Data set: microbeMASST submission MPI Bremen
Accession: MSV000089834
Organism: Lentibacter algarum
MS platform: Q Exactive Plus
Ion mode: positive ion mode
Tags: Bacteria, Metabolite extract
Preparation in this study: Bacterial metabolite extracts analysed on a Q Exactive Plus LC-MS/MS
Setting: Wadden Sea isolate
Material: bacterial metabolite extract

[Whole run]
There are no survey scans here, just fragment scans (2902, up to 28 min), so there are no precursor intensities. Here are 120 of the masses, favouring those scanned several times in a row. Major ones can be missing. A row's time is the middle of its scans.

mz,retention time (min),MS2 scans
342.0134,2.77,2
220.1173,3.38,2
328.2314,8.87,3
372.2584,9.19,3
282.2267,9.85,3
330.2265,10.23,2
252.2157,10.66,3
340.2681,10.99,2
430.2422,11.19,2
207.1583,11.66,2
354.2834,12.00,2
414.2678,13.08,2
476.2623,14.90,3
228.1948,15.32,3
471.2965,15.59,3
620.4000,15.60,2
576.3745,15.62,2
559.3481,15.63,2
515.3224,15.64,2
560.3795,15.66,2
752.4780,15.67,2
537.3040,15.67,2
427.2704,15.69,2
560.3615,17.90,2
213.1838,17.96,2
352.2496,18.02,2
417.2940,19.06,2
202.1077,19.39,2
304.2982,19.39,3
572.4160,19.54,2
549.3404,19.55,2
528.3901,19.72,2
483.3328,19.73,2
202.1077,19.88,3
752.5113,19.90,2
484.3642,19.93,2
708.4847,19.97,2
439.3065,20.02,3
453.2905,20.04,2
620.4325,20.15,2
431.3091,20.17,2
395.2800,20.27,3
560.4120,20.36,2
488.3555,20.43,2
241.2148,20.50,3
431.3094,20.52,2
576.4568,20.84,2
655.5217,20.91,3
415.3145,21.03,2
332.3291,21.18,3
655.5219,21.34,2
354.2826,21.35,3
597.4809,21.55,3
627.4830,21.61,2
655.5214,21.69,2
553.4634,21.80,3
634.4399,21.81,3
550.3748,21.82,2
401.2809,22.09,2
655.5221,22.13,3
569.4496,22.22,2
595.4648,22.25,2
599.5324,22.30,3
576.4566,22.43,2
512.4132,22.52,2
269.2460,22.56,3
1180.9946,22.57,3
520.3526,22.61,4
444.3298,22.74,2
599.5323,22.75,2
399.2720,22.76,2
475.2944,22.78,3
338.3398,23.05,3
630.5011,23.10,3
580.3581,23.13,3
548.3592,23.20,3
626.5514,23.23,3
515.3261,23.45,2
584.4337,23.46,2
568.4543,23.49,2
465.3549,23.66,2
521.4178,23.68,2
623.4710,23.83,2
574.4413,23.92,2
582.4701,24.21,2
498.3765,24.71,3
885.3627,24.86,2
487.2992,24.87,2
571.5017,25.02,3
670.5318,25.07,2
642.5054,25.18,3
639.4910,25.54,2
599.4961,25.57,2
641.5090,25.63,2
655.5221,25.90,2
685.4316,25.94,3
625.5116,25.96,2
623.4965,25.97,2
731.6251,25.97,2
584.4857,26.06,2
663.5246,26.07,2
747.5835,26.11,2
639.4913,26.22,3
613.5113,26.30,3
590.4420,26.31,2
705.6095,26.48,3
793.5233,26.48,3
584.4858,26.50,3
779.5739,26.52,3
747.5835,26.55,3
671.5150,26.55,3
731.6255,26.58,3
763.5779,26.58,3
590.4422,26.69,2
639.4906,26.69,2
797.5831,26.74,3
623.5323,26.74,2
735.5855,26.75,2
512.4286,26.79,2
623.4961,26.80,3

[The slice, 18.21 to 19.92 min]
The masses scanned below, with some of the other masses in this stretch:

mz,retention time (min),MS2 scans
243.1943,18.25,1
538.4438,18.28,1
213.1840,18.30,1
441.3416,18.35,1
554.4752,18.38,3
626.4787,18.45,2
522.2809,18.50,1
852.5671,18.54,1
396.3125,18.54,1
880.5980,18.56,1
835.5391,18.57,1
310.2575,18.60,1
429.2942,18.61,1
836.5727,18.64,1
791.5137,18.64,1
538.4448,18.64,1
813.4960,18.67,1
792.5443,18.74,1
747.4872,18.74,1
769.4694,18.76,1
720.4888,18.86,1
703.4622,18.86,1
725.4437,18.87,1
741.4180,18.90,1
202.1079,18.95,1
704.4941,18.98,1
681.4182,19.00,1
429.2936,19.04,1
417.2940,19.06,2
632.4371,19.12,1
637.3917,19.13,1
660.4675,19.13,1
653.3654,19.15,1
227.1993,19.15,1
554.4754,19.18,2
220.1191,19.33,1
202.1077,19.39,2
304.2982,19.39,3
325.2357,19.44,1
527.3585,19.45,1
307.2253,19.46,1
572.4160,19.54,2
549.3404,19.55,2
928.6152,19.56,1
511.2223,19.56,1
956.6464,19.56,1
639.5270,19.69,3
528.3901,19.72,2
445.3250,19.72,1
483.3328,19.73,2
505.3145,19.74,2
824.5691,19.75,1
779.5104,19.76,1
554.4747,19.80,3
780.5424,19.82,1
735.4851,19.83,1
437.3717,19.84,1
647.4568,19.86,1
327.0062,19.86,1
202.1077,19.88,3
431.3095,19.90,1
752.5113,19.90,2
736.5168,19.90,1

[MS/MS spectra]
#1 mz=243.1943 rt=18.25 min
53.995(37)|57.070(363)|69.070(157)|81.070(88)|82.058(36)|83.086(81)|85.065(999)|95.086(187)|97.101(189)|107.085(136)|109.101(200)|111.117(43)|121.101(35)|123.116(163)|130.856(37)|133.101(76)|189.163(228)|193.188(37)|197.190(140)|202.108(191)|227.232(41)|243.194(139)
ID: Ion C14H27O3+, likely [M+H]+ of C14H26O3; structure open. Estimated probability 0.95.
Ranked candidates for C14H26O3 [M+H]+:
  10-keto myristic acid, CCCCC(=O)CCCCCCCCC(=O)O: 0.16
  not listed: 0.84
Fragment ions:
  m/z 57.070 C4H9+ loss of C10H18O3
  m/z 69.070 C5H9+ loss of C9H18O3
  m/z 81.070 C6H9+ loss of C8H18O3
  m/z 83.086 C6H11+ loss of C8H16O3
  m/z 85.065 C5H9O+ loss of C9H18O2
  m/z 95.086 C7H11+ loss of C7H16O3
  m/z 97.101 C7H13+ loss of C7H14O3
  m/z 107.085 C8H11+
  m/z 109.101 C8H13+ loss of C6H14O3
  m/z 111.117 C8H15+ loss of C6H12O3
  m/z 123.116 C9H15+ loss of C5H12O3
  m/z 133.101 C10H13+
  m/z 189.163 C14H21+ loss of 3 H2O
  m/z 197.190 C13H25O+ loss of CH2O2
  m/z 243.194 precursor

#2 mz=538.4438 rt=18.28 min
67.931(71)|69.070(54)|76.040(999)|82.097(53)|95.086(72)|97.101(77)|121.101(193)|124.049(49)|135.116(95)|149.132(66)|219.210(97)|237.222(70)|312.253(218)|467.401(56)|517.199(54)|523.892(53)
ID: The ion is C32H60NO5+. Estimated probability 1.00. Likely class: Carboxylic acids and derivatives.
Fragment ions:
  m/z 69.070 C5H9+
  m/z 76.040 C2H6NO2+
  m/z 95.086 C7H11+
  m/z 97.101 C7H13+
  m/z 121.101 C9H13+
  m/z 135.116 C10H15+
  m/z 149.132 C11H17+
  m/z 219.210 C16H27+
  m/z 237.222 C16H29O+
  m/z 312.253 C18H34NO3+

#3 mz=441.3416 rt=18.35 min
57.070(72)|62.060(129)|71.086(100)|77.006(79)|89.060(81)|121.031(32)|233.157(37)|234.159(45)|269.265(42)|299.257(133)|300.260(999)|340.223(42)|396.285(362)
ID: Losses from the precursor: C2H7N to 396.285. Fragments with one fitting formula: 89.060 C4H9O2+, 71.086 C5H11+, 62.060 C2H8NO+, 57.070 C4H9+.

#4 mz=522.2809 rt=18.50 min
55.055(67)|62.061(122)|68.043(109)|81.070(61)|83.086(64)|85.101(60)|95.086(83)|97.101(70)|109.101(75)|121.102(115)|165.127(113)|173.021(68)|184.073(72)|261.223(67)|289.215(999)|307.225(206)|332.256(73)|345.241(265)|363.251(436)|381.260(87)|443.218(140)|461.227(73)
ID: The ion is C24H45NO9P+. Estimated probability 0.94.
Fragment ions:
  m/z 55.055 C4H7+
  m/z 62.061 C2H8NO+
  m/z 81.070 C6H9+
  m/z 83.086 C6H11+
  m/z 85.101 C6H13+
  m/z 95.086 C7H11+
  m/z 97.101 C7H13+
  m/z 109.101 C8H13+
  m/z 121.102 C9H13+
  m/z 165.127 C11H17O+
  m/z 173.021 C3H10O6P+
  m/z 184.073 C5H15NO4P+
  m/z 289.215 C19H29O2+
  m/z 345.241 C22H33O3+
  m/z 363.251 C22H35O4+
  m/z 443.218 C22H36O7P+

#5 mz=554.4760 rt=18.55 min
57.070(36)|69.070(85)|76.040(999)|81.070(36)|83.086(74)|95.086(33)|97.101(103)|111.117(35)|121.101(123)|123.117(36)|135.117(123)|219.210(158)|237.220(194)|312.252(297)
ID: The ion is C33H64NO5+. Estimated probability 1.00.
Fragment ions:
  m/z 69.070 C5H9+
  m/z 76.040 C2H6NO2+
  m/z 83.086 C6H11+
  m/z 97.101 C7H13+
  m/z 121.101 C9H13+
  m/z 135.117 C10H15+
  m/z 219.210 C16H27+
  m/z 237.220 C16H29O+
  m/z 312.252 C18H34NO3+

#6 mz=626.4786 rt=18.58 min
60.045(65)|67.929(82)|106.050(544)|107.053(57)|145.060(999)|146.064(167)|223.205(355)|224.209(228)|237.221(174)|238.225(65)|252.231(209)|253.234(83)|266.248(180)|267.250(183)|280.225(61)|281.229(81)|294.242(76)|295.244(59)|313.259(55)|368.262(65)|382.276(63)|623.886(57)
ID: Ion C35H65N2O7+, likely [M+H]+ of C35H64N2O7; structure open. Estimated probability 0.92. Likely class: Carboxylic acids and derivatives. The selected precursor is its M+1 isotope peak.

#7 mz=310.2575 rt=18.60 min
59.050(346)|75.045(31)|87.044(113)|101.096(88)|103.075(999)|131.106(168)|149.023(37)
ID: Ion C15H36NO5+, likely [M+NH4]+ of C15H32O5; structure open. Estimated probability 0.96. Likely class: Organooxygen compounds.
Ranked candidates for C15H32O5 [M+NH4]+:
  CCCCOCCOCCOCOCCOCCCC (in silico): 0.19
  not listed: 0.81
Fragment ions:
  m/z 59.050 C3H7O+
  m/z 87.044 C4H7O2+
  m/z 101.096 C6H13O+
  m/z 103.075 C5H11O2+
  m/z 131.106 C7H15O2+

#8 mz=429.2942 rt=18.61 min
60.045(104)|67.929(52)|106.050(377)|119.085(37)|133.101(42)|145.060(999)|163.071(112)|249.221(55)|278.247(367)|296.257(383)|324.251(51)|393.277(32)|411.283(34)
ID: Ion C22H41N2O6+, likely [M+H]+ of C22H40N2O6; structure open. Estimated probability 0.95. Likely class: Carboxylic acids and derivatives.
Fragment ions:
  m/z 60.045 C2H6NO+
  m/z 106.050 C3H8NO3+
  m/z 133.101 C10H13+
  m/z 145.060 C5H9N2O3+
  m/z 163.071 C5H11N2O4+
  m/z 249.221 C17H29O+ loss of C5H12N2O5
  m/z 278.247 C18H32NO+ loss of C4H9NO5
  m/z 296.257 C18H34NO2+ loss of C4H7NO4

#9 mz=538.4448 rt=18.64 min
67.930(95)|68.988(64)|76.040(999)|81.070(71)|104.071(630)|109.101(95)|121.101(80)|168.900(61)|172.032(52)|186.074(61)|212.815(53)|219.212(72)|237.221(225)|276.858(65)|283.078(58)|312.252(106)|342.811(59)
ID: Ion formula probably C32H60NO5+. Estimated probability 0.60.
Ranked candidates for C32H59NO5 [M+H]+:
  2-[9-[(Z)-tridec-9-enoyl]oxyheptadecanoylamino]acetic acid, CCCC=CCCCCCCCC(=O)OC(CCCCCCCC)CCCCCCCC(=O)NCC(=O)O: 0.05
  2-[8-[(Z)-tetradec-9-enoyl]oxyhexadecanoylamino]acetic acid, CCCCC=CCCCCCCCC(=O)OC(CCCCCCCC)CCCCCCC(=O)NCC(=O)O: 0.04
  2-[7-[(Z)-icos-11-enoyl]oxydecanoylamino]acetic acid, CCCCCCCCC=CCCCCCCCCCC(=O)OC(CCC)CCCCCC(=O)NCC(=O)O: 0.04
  not listed: 0.87
Fragment ions:
  m/z 76.040 C2H6NO2+
  m/z 81.070 C6H9+
  m/z 104.071 C4H10NO2+
  m/z 109.101 C8H13+
  m/z 121.101 C9H13+
  m/z 237.221 C16H29O+
  m/z 312.252 C18H34NO3+

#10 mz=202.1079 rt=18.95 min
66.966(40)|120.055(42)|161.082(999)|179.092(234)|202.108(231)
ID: The ion is C10H12N5+. Estimated probability 0.99.
Fragment ions:
  m/z 120.055 C6H6N3+ loss of C4H6N2
  m/z 161.082 C8H9N4+ loss of C2H3N
  m/z 202.108 precursor

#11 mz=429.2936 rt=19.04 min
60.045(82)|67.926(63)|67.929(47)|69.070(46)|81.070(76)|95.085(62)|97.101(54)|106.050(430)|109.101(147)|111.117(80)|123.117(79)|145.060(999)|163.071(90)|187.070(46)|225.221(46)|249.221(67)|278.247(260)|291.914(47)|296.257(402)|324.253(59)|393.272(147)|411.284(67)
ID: Ion C22H41N2O6+, likely [M+H]+ of C22H40N2O6; structure open. Estimated probability 0.95. Likely class: Carboxylic acids and derivatives.
Fragment ions:
  m/z 60.045 C2H6NO+
  m/z 69.070 C5H9+
  m/z 81.070 C6H9+
  m/z 95.085 C7H11+
  m/z 97.101 C7H13+
  m/z 106.050 C3H8NO3+
  m/z 109.101 C8H13+
  m/z 111.117 C8H15+
  m/z 123.117 C9H15+
  m/z 145.060 C5H9N2O3+
  m/z 163.071 C5H11N2O4+
  m/z 225.221 C15H29O+
  m/z 249.221 C17H29O+ loss of C5H12N2O5
  m/z 278.247 C18H32NO+ loss of C4H9NO5
  m/z 296.257 C18H34NO2+ loss of C4H7NO4
  m/z 324.253 C19H34NO3+ loss of C3H7NO3
  m/z 411.284 C22H39N2O5+ loss of H2O

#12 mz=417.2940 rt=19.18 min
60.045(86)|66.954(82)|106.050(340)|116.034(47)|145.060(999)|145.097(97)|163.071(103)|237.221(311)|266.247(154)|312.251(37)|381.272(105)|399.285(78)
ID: Ion C21H41N2O6+, likely [M+H]+ of C21H40N2O6; structure open. Estimated probability 0.96. Likely class: Carboxylic acids and derivatives.
Ranked candidates for C21H40N2O6 [M+H]+:
  CCCCCCCCCCCCCC(O)CC(=O)NCC(=O)NC(CO)C(=O)O (in silico): 0.15
  CC(C)CCCCCCCCCCC(O)CC(=O)NCC(=O)NC(CO)C(=O)O (in silico): 0.06
  not listed: 0.79
Fragment ions:
  m/z 60.045 C2H6NO+
  m/z 106.050 C3H8NO3+
  m/z 116.034 C4H6NO3+
  m/z 145.060 C5H9N2O3+
  m/z 145.097 C6H13N2O2+
  m/z 163.071 C5H11N2O4+
  m/z 237.221 C16H29O+ loss of C5H12N2O5
  m/z 266.247 C17H32NO+ loss of C4H9NO5
  m/z 399.285 C21H39N2O5+ loss of H2O

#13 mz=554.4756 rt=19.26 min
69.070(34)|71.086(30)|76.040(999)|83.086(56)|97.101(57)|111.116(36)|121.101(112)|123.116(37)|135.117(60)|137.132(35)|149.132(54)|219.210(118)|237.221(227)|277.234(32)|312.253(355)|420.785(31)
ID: Ion C33H64NO5+, likely [M+H]+ of C33H63NO5; structure open. Estimated probability 0.98. Likely class: Carboxylic acids and derivatives.
Ranked candidates for C33H63NO5 [M+H]+:
  Topostin B-553, CCCCCCCCCCCCCC(CC(=O)NCC(=O)O)OC(=O)CCCCCCCCCCCC(C)C: 0.15
  CC(C)CCCCCCCCCCCC(=O)OC(CCCCCCCCCCC(C)C)CC(=O)NCC(=O)O: 0.12
  not listed: 0.73
Fragment ions:
  m/z 76.040 C2H6NO2+
  m/z 83.086 C6H11+
  m/z 97.101 C7H13+
  m/z 121.101 C9H13+
  m/z 135.117 C10H15+
  m/z 149.132 C11H17+
  m/z 219.210 C16H27+
  m/z 237.221 C16H29O+
  m/z 312.253 C18H34NO3+

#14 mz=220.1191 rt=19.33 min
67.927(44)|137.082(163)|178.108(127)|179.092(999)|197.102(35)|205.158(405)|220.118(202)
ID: Ion formula probably C10H14N5O+. Estimated probability 0.64.
Fragment ions:
  m/z 137.082 C6H9N4+ loss of C4H5NO
  m/z 178.108 C8H12N5+ loss of C2H2O
  m/z 179.092 C8H11N4O+ loss of C2H3N
  m/z 220.118 precursor

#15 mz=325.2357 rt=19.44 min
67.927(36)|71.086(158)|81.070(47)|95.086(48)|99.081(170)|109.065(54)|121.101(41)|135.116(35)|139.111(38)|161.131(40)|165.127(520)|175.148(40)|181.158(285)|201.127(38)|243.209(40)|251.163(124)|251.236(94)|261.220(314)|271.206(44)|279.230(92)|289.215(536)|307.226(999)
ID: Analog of FA 18:2;O; mass difference +27.9949, +CO. That gives C19H32O4 ([M+H]+). Treat the relationship as a lead only.
Fragment ions:
  m/z 81.070 C6H9+
  m/z 95.086 C7H11+
  m/z 99.081 C6H11O+
  m/z 109.065 C7H9O+
  m/z 121.101 C9H13+
  m/z 135.116 C10H15+ loss of C9H18O4
  m/z 139.111 C9H15O+ loss of C10H18O3
  m/z 165.127 C11H17O+ loss of C8H16O3
  m/z 175.148 C13H19+ loss of C6H14O4
  m/z 181.158 C12H21O+ loss of C7H12O3
  m/z 251.163 C15H23O3+ loss of C4H10O
  m/z 251.236 C17H31O+ loss of C2H2O3
  m/z 261.220 C18H29O+ loss of CH2O2 + H2O
  m/z 271.206 C19H27O+ loss of 3 H2O
  m/z 289.215 C19H29O2+ loss of 2 H2O
  m/z 307.226 C19H31O3+ loss of H2O

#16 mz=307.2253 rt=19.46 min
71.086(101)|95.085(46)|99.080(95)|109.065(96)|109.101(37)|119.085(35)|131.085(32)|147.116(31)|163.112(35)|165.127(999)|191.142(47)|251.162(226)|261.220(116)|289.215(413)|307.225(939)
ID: Elutes with scan 15, and the two masses fit one molecule, C19H32O4, as [M+H]+ there and [M+H-H2O]+ here. That would make the ion C19H31O3+.
Fragment ions:
  m/z 71.086 C5H11+
  m/z 95.085 C7H11+
  m/z 99.080 C6H11O+
  m/z 109.065 C7H9O+ loss of C12H22O2
  m/z 165.127 C11H17O+ loss of C8H14O2
  m/z 191.142 C13H19O+ loss of C6H12O2
  m/z 289.215 C19H29O2+ loss of H2O
  m/z 307.225 precursor

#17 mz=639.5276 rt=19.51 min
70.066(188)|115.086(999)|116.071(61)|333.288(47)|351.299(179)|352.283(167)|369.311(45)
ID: Ion C37H71N2O6+, likely [M+H]+ of C37H70N2O6; structure open. Estimated probability 0.89. Likely class: Carboxylic acids and derivatives.
Fragment ions:
  m/z 70.066 C4H8N+
  m/z 115.086 C5H11N2O+
  m/z 116.071 C5H10NO2+
  m/z 333.288 C21H37N2O+
  m/z 351.299 C21H39N2O2+
  m/z 352.283 C21H38NO3+
  m/z 369.311 C21H41N2O3+

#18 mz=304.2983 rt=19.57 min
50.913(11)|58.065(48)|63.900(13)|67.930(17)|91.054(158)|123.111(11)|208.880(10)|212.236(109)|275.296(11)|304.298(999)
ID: The ion is C21H38N+. Estimated probability 0.98. Likely class: Benzene and substituted derivatives. A better scan would help confirm this.
Fragment ions:
  m/z 58.065 C3H8N+
  m/z 91.054 C7H7+
  m/z 304.298 precursor

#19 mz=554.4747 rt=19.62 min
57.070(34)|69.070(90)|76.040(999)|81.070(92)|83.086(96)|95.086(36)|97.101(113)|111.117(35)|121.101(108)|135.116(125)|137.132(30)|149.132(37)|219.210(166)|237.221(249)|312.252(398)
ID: The ion is C33H64NO5+. Estimated probability 1.00. Likely class: Carboxylic acids and derivatives.
Fragment ions:
  m/z 69.070 C5H9+
  m/z 76.040 C2H6NO2+
  m/z 81.070 C6H9+
  m/z 83.086 C6H11+
  m/z 97.101 C7H13+
  m/z 121.101 C9H13+
  m/z 135.116 C10H15+
  m/z 219.210 C16H27+
  m/z 237.221 C16H29O+
  m/z 312.252 C18H34NO3+

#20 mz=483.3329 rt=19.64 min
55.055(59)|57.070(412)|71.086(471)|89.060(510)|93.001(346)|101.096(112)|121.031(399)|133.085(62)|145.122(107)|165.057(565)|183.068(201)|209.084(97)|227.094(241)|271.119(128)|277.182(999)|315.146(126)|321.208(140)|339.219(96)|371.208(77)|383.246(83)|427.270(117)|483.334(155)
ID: Ion formula probably C24H51O7S+. This ion alone may not settle the call. Estimated probability 0.70.
Fragment ions:
  m/z 55.055 C4H7+
  m/z 57.070 C4H9+
  m/z 71.086 C5H11+
  m/z 93.001 C2H5O2S+
  m/z 101.096 C6H13O+
  m/z 121.031 C4H9O2S+
  m/z 145.122 C8H17O2+
  m/z 165.057 C6H13O3S+
  m/z 183.068 C6H15O4S+
  m/z 209.084 C8H17O4S+
  m/z 227.094 C8H19O5S+
  m/z 271.119 C10H23O6S+
  m/z 277.182 C14H29O3S+
  m/z 315.146 C12H27O7S+ loss of C12H24
  m/z 321.208 C16H33O4S+ loss of C8H18O3
  m/z 339.219 C16H35O5S+ loss of C8H16O2
  m/z 371.208 C16H35O7S+ loss of C8H16
  m/z 383.246 C18H39O6S+ loss of C6H12O
  m/z 483.334 precursor

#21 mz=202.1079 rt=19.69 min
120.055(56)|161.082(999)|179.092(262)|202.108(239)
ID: The ion is C10H12N5+. Estimated probability 0.99.
Fragment ions:
  m/z 120.055 C6H6N3+ loss of C4H6N2
  m/z 161.082 C8H9N4+ loss of C2H3N
  m/z 202.108 precursor

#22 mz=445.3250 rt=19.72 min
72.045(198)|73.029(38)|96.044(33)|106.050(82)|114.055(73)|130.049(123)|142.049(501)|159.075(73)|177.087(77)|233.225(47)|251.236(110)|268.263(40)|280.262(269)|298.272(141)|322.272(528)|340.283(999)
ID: Ion formula probably C23H45N2O6+. Estimated probability 0.70.
Fragment ions:
  m/z 72.045 C3H6NO+
  m/z 106.050 C3H8NO3+
  m/z 114.055 C5H8NO2+
  m/z 130.049 C5H8NO3+
  m/z 142.049 C6H8NO3+
  m/z 159.075 C6H11N2O3+
  m/z 177.087 C6H13N2O4+
  m/z 233.225 C17H29+
  m/z 251.236 C17H31O+ loss of C6H14N2O5
  m/z 268.263 C17H34NO+ loss of C6H11NO5
  m/z 280.262 C18H34NO+ loss of C5H11NO5
  m/z 298.272 C18H36NO2+ loss of C5H9NO4
  m/z 322.272 C20H36NO2+ loss of C3H9NO4
  m/z 340.283 C20H38NO3+ loss of C3H7NO3

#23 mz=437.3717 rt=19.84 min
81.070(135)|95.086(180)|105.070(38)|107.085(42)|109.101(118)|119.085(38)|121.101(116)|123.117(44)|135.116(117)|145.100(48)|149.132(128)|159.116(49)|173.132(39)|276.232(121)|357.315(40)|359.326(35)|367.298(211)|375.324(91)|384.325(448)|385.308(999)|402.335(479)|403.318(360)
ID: Losses from the precursor: H2O + NH3 to 402.335. Candidate ion formulas, none certain: C26H49N2O3+, score 0.76. Top candidate: [M+H]+ of C26H48N2O3. If C26H49N2O3+: peaks explained: 402.335 C26H44NO2+, 384.325 C26H42NO+, 375.324 C25H43O2+, 357.315 C25H41O+, 276.232 C18H30NO+, 149.132 C11H17+, 145.100 C11H13+, 135.116 C10H15+, 123.117 C9H15+, 121.101 C9H13+, 109.101 C8H13+, 107.085 C8H11+, 95.086 C7H11+, 81.070 C6H9+.

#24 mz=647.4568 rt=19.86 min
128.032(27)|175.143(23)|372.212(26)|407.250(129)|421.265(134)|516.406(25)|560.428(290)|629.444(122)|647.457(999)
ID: Ion C35H64N2NaO7+, likely [M+Na]+ of C35H64N2O7; structure open. Estimated probability 0.97. Likely class: Carboxylic acids and derivatives.
Ranked candidates for C35H64N2O7 [M+Na]+:
  CCCCC=CCCCCCCCC(=O)OC(CCCCCCCC)CCCCCCC(=O)NCC(=O)NC(CO)C(=O)O: 0.18
  CC(C)CCCCCCCC=CCCC(=O)OC(CCCCCCCCCC(C)C)CC(=O)NCC(=O)NC(CO)C(=O)O (in silico): 0.09
  CCCCCC=CCCCCCCCC(=O)OC(CCCCCCC)CCCCCCC(=O)NCC(=O)NC(CO)C(=O)O: 0.05
  not listed: 0.68
Fragment ions:
  m/z 128.032 C3H7NNaO3+
  m/z 175.143 C8H19N2O2+
  m/z 407.250 C20H36N2NaO5+
  m/z 421.265 C21H38N2NaO5+
  m/z 516.406 C32H54NO4+
  m/z 647.457 precursor

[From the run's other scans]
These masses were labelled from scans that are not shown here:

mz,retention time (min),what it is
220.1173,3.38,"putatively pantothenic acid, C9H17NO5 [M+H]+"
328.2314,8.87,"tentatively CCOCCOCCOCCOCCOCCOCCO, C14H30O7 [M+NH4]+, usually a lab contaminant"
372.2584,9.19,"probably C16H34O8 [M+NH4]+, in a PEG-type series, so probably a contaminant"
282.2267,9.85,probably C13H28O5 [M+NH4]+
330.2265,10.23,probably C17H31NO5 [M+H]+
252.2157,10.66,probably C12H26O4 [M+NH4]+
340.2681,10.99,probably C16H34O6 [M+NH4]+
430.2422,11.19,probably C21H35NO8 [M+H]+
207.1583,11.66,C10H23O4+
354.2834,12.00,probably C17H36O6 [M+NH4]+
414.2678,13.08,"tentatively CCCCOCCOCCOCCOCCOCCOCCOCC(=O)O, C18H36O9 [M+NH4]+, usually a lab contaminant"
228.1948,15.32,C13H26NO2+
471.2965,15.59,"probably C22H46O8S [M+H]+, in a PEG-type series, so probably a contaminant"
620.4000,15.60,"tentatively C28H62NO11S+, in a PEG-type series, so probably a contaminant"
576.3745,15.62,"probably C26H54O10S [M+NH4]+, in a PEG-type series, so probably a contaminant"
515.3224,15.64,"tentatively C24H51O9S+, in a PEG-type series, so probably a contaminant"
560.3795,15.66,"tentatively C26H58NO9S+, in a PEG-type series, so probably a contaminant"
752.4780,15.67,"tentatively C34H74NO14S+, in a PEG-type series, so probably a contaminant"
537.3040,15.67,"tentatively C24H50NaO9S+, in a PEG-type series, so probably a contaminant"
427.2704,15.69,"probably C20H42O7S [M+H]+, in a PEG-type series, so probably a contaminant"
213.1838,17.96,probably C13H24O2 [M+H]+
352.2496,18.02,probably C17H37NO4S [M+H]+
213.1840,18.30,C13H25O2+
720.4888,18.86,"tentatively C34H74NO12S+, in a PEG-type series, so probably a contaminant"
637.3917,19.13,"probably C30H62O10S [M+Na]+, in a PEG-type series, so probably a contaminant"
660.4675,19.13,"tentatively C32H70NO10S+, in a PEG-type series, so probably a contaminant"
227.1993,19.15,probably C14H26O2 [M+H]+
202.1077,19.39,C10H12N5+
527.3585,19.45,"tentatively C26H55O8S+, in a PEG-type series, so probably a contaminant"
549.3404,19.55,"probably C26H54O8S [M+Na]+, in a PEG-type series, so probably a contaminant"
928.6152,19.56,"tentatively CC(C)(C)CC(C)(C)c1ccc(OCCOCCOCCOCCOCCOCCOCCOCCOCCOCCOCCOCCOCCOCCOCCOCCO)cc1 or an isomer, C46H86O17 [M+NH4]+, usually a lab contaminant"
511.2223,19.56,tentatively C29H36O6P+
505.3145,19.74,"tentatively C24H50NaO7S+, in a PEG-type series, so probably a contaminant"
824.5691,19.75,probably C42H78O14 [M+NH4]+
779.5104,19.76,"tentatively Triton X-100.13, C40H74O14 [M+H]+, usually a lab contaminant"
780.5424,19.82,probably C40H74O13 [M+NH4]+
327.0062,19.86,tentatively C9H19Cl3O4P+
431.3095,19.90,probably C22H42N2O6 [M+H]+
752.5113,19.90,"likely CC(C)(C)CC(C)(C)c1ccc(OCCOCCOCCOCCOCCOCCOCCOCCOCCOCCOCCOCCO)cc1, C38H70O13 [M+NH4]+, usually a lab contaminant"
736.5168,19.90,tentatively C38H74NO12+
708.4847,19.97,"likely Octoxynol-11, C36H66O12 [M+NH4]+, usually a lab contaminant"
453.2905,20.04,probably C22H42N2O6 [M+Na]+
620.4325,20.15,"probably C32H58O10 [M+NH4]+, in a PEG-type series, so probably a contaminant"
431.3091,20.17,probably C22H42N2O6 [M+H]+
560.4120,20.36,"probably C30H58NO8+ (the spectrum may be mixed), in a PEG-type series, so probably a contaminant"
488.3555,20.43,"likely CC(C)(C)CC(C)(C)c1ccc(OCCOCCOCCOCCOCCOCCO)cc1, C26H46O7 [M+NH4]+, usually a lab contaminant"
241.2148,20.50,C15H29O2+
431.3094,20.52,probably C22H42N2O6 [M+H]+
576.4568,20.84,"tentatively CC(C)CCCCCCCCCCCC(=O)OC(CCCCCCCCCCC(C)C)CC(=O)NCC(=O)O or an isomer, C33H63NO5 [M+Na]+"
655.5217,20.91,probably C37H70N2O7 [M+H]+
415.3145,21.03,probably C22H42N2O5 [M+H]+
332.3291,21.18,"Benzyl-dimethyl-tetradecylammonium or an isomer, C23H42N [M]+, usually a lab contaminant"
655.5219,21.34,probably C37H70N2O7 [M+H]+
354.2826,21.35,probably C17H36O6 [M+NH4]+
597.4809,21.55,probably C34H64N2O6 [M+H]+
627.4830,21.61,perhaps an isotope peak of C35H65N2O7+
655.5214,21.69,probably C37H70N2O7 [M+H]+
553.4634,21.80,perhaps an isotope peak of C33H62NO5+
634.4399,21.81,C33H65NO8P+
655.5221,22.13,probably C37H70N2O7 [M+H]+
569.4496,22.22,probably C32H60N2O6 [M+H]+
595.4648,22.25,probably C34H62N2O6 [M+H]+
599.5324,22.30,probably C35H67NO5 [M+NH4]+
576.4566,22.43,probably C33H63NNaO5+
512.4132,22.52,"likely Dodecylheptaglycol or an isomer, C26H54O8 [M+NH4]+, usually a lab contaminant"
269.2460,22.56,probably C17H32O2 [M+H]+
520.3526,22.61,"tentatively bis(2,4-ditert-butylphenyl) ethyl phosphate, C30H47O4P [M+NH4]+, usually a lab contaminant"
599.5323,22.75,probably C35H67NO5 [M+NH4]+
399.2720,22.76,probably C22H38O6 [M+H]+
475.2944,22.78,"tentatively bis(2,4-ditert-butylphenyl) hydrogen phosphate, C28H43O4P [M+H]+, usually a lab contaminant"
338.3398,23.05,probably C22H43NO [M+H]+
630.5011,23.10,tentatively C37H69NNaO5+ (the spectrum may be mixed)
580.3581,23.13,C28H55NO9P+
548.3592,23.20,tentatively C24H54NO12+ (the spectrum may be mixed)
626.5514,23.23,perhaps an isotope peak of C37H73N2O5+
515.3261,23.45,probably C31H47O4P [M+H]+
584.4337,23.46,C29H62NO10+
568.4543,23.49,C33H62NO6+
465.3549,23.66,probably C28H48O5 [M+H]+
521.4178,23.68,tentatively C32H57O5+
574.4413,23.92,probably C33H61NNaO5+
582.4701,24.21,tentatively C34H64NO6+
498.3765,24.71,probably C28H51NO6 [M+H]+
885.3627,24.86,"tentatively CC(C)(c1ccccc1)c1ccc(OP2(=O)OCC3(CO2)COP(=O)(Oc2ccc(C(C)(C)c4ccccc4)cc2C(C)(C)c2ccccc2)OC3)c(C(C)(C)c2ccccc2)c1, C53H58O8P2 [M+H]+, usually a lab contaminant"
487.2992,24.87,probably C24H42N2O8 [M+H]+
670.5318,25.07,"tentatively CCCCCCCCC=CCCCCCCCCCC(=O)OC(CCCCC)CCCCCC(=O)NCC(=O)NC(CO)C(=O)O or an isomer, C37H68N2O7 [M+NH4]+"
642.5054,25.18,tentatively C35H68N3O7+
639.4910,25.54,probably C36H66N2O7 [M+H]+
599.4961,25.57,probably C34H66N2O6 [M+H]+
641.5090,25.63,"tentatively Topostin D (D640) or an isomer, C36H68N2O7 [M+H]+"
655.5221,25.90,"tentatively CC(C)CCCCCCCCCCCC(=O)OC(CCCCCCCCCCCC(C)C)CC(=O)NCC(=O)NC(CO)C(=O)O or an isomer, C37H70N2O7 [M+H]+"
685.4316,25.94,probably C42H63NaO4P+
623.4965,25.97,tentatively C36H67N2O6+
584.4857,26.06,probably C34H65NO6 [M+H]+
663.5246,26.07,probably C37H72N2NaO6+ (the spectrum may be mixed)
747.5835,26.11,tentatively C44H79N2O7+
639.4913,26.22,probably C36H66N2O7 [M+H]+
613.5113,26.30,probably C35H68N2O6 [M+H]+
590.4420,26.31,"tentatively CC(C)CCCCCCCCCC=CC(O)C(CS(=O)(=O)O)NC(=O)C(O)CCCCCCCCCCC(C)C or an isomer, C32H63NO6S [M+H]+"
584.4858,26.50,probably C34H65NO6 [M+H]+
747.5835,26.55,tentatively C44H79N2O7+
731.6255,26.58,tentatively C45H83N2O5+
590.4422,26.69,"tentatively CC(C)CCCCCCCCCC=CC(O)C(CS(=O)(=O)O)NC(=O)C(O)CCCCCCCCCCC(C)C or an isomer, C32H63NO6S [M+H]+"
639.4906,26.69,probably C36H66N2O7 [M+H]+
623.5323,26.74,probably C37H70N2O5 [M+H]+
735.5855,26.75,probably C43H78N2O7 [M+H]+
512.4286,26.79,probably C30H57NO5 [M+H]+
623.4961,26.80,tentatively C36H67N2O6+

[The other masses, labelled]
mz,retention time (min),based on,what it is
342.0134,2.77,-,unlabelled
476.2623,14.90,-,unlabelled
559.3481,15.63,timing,"probably [M+H]+ of the molecule that gives 576.3745 (C26H54O10S), in a PEG-type series, so probably a contaminant"
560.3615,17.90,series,"likely a PEG-type polymer or detergent, in a series 44.026 Da apart in neutral mass"
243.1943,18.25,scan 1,probably C14H26O3 [M+H]+
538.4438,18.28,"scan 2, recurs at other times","C32H60NO5+ (perhaps background, or a peak's tail)"
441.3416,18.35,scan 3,unlabelled
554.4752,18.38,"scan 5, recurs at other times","C33H64NO5+ (perhaps background, or a peak's tail)"
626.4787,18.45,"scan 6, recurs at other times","perhaps an isotope peak of C35H65N2O7+ (perhaps background, or a peak's tail)"
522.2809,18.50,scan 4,C24H45NO9P+
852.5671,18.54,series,"likely a PEG-type polymer or detergent, in a series 44.026 Da apart in neutral mass"
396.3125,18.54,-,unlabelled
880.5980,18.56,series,"likely a PEG-type polymer or detergent, in a series 44.026 Da apart in neutral mass"
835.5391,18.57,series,"likely a PEG-type polymer or detergent, in a series 44.026 Da apart in neutral mass"
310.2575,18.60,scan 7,probably C15H32O5 [M+NH4]+
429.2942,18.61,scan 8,probably C22H40N2O6 [M+H]+
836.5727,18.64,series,"likely a PEG-type polymer or detergent, in a series 44.026 Da apart in neutral mass"
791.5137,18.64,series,"likely a PEG-type polymer or detergent, in a series 44.026 Da apart in neutral mass"
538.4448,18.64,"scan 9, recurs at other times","tentatively C32H60NO5+ (perhaps background, or a peak's tail)"
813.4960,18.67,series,"likely a PEG-type polymer or detergent, in a series 44.026 Da apart in neutral mass"
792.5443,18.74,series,"likely a PEG-type polymer or detergent, in a series 44.026 Da apart in neutral mass"
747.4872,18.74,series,"likely a PEG-type polymer or detergent, in a series 44.026 Da apart in neutral mass"
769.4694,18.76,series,"likely a PEG-type polymer or detergent, in a series 44.026 Da apart in neutral mass"
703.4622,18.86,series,"likely a PEG-type polymer or detergent, in a series 44.026 Da apart in neutral mass"
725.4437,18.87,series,"likely a PEG-type polymer or detergent, in a series 44.026 Da apart in neutral mass"
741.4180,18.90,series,"likely a PEG-type polymer or detergent, in a series 44.026 Da apart in neutral mass"
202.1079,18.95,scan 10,C10H12N5+
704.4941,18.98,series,"likely a PEG-type polymer or detergent, in a series 44.026 Da apart in neutral mass"
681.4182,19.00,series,"likely a PEG-type polymer or detergent, in a series 44.026 Da apart in neutral mass"
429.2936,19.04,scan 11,probably C22H40N2O6 [M+H]+
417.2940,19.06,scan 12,probably C21H40N2O6 [M+H]+
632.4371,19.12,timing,"probably [M+NH4]+ of the molecule that gives 637.3917 (C30H62O10S), in a PEG-type series, so probably a contaminant"
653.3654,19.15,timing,"probably [M+K]+ of the molecule that gives 637.3917 (C30H62O10S), in a PEG-type series, so probably a contaminant"
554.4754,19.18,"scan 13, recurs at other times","probably C33H63NO5 [M+H]+ (perhaps background, or a peak's tail)"
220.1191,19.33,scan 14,tentatively C10H14N5O+
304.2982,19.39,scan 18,probably C21H38N+
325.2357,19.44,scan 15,probably C19H32O4 [M+H]+
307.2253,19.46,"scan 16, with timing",probably [M+H-H2O]+ of the molecule that gives 325.2357 (C19H32O4)
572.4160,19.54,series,"likely a PEG-type polymer or detergent, in a series 44.026 Da apart in neutral mass"
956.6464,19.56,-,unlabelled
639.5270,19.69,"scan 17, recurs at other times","probably C37H70N2O6 [M+H]+ (perhaps background, or a peak's tail)"
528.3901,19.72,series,"likely a PEG-type polymer or detergent, in a series 44.026 Da apart in neutral mass"
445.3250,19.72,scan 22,tentatively C23H45N2O6+
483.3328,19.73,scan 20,"tentatively C24H51O7S+, in a PEG-type series, so probably a contaminant"
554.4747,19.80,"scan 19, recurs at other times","C33H64NO5+ (perhaps background, or a peak's tail)"
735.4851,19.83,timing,"probably [M+H]+ of the molecule that gives 752.5113 (C38H70O13), usually a lab contaminant"
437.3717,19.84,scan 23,unlabelled
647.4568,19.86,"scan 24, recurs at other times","probably C35H64N2O7 [M+Na]+ (perhaps background, or a peak's tail)"
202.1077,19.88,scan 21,C10H12N5+
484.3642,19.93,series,"likely a PEG-type polymer or detergent, in a series 44.026 Da apart in neutral mass"
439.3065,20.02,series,"likely a PEG-type polymer or detergent, in a series 44.026 Da apart in neutral mass"
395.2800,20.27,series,"likely a PEG-type polymer or detergent, in a series 44.026 Da apart in neutral mass"
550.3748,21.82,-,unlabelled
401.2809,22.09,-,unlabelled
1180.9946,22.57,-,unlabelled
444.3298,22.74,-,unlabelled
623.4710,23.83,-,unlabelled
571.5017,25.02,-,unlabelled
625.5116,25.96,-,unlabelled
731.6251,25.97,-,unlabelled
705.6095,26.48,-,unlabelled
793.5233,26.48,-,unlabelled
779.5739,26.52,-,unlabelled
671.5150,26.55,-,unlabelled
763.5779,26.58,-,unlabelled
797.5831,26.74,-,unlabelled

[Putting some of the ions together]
- At 15.62 min, 2 masses probably come from one molecule, C26H54O10S, in a PEG-type series, so probably a contaminant: 576.3745 [M+NH4]+ and 559.3481 [M+H]+.
- At 19.13 min, 3 masses probably come from one molecule, C30H62O10S, in a PEG-type series, so probably a contaminant: 637.3917 [M+Na]+, 632.4371 [M+NH4]+ and 653.3654 [M+K]+.
- At 19.44 min, 2 masses probably come from one molecule, C19H32O4: 325.2357 [M+H]+ and 307.2253 [M+H-H2O]+.
- At 19.90 min, 2 masses probably come from one molecule, likely CC(C)(C)CC(C)(C)c1ccc(OCCOCCOCCOCCOCCOCCOCCOCCOCCOCCOCCOCCO)cc1 (C38H70O13), usually a lab contaminant: 752.5113 [M+NH4]+ and 735.4851 [M+H]+.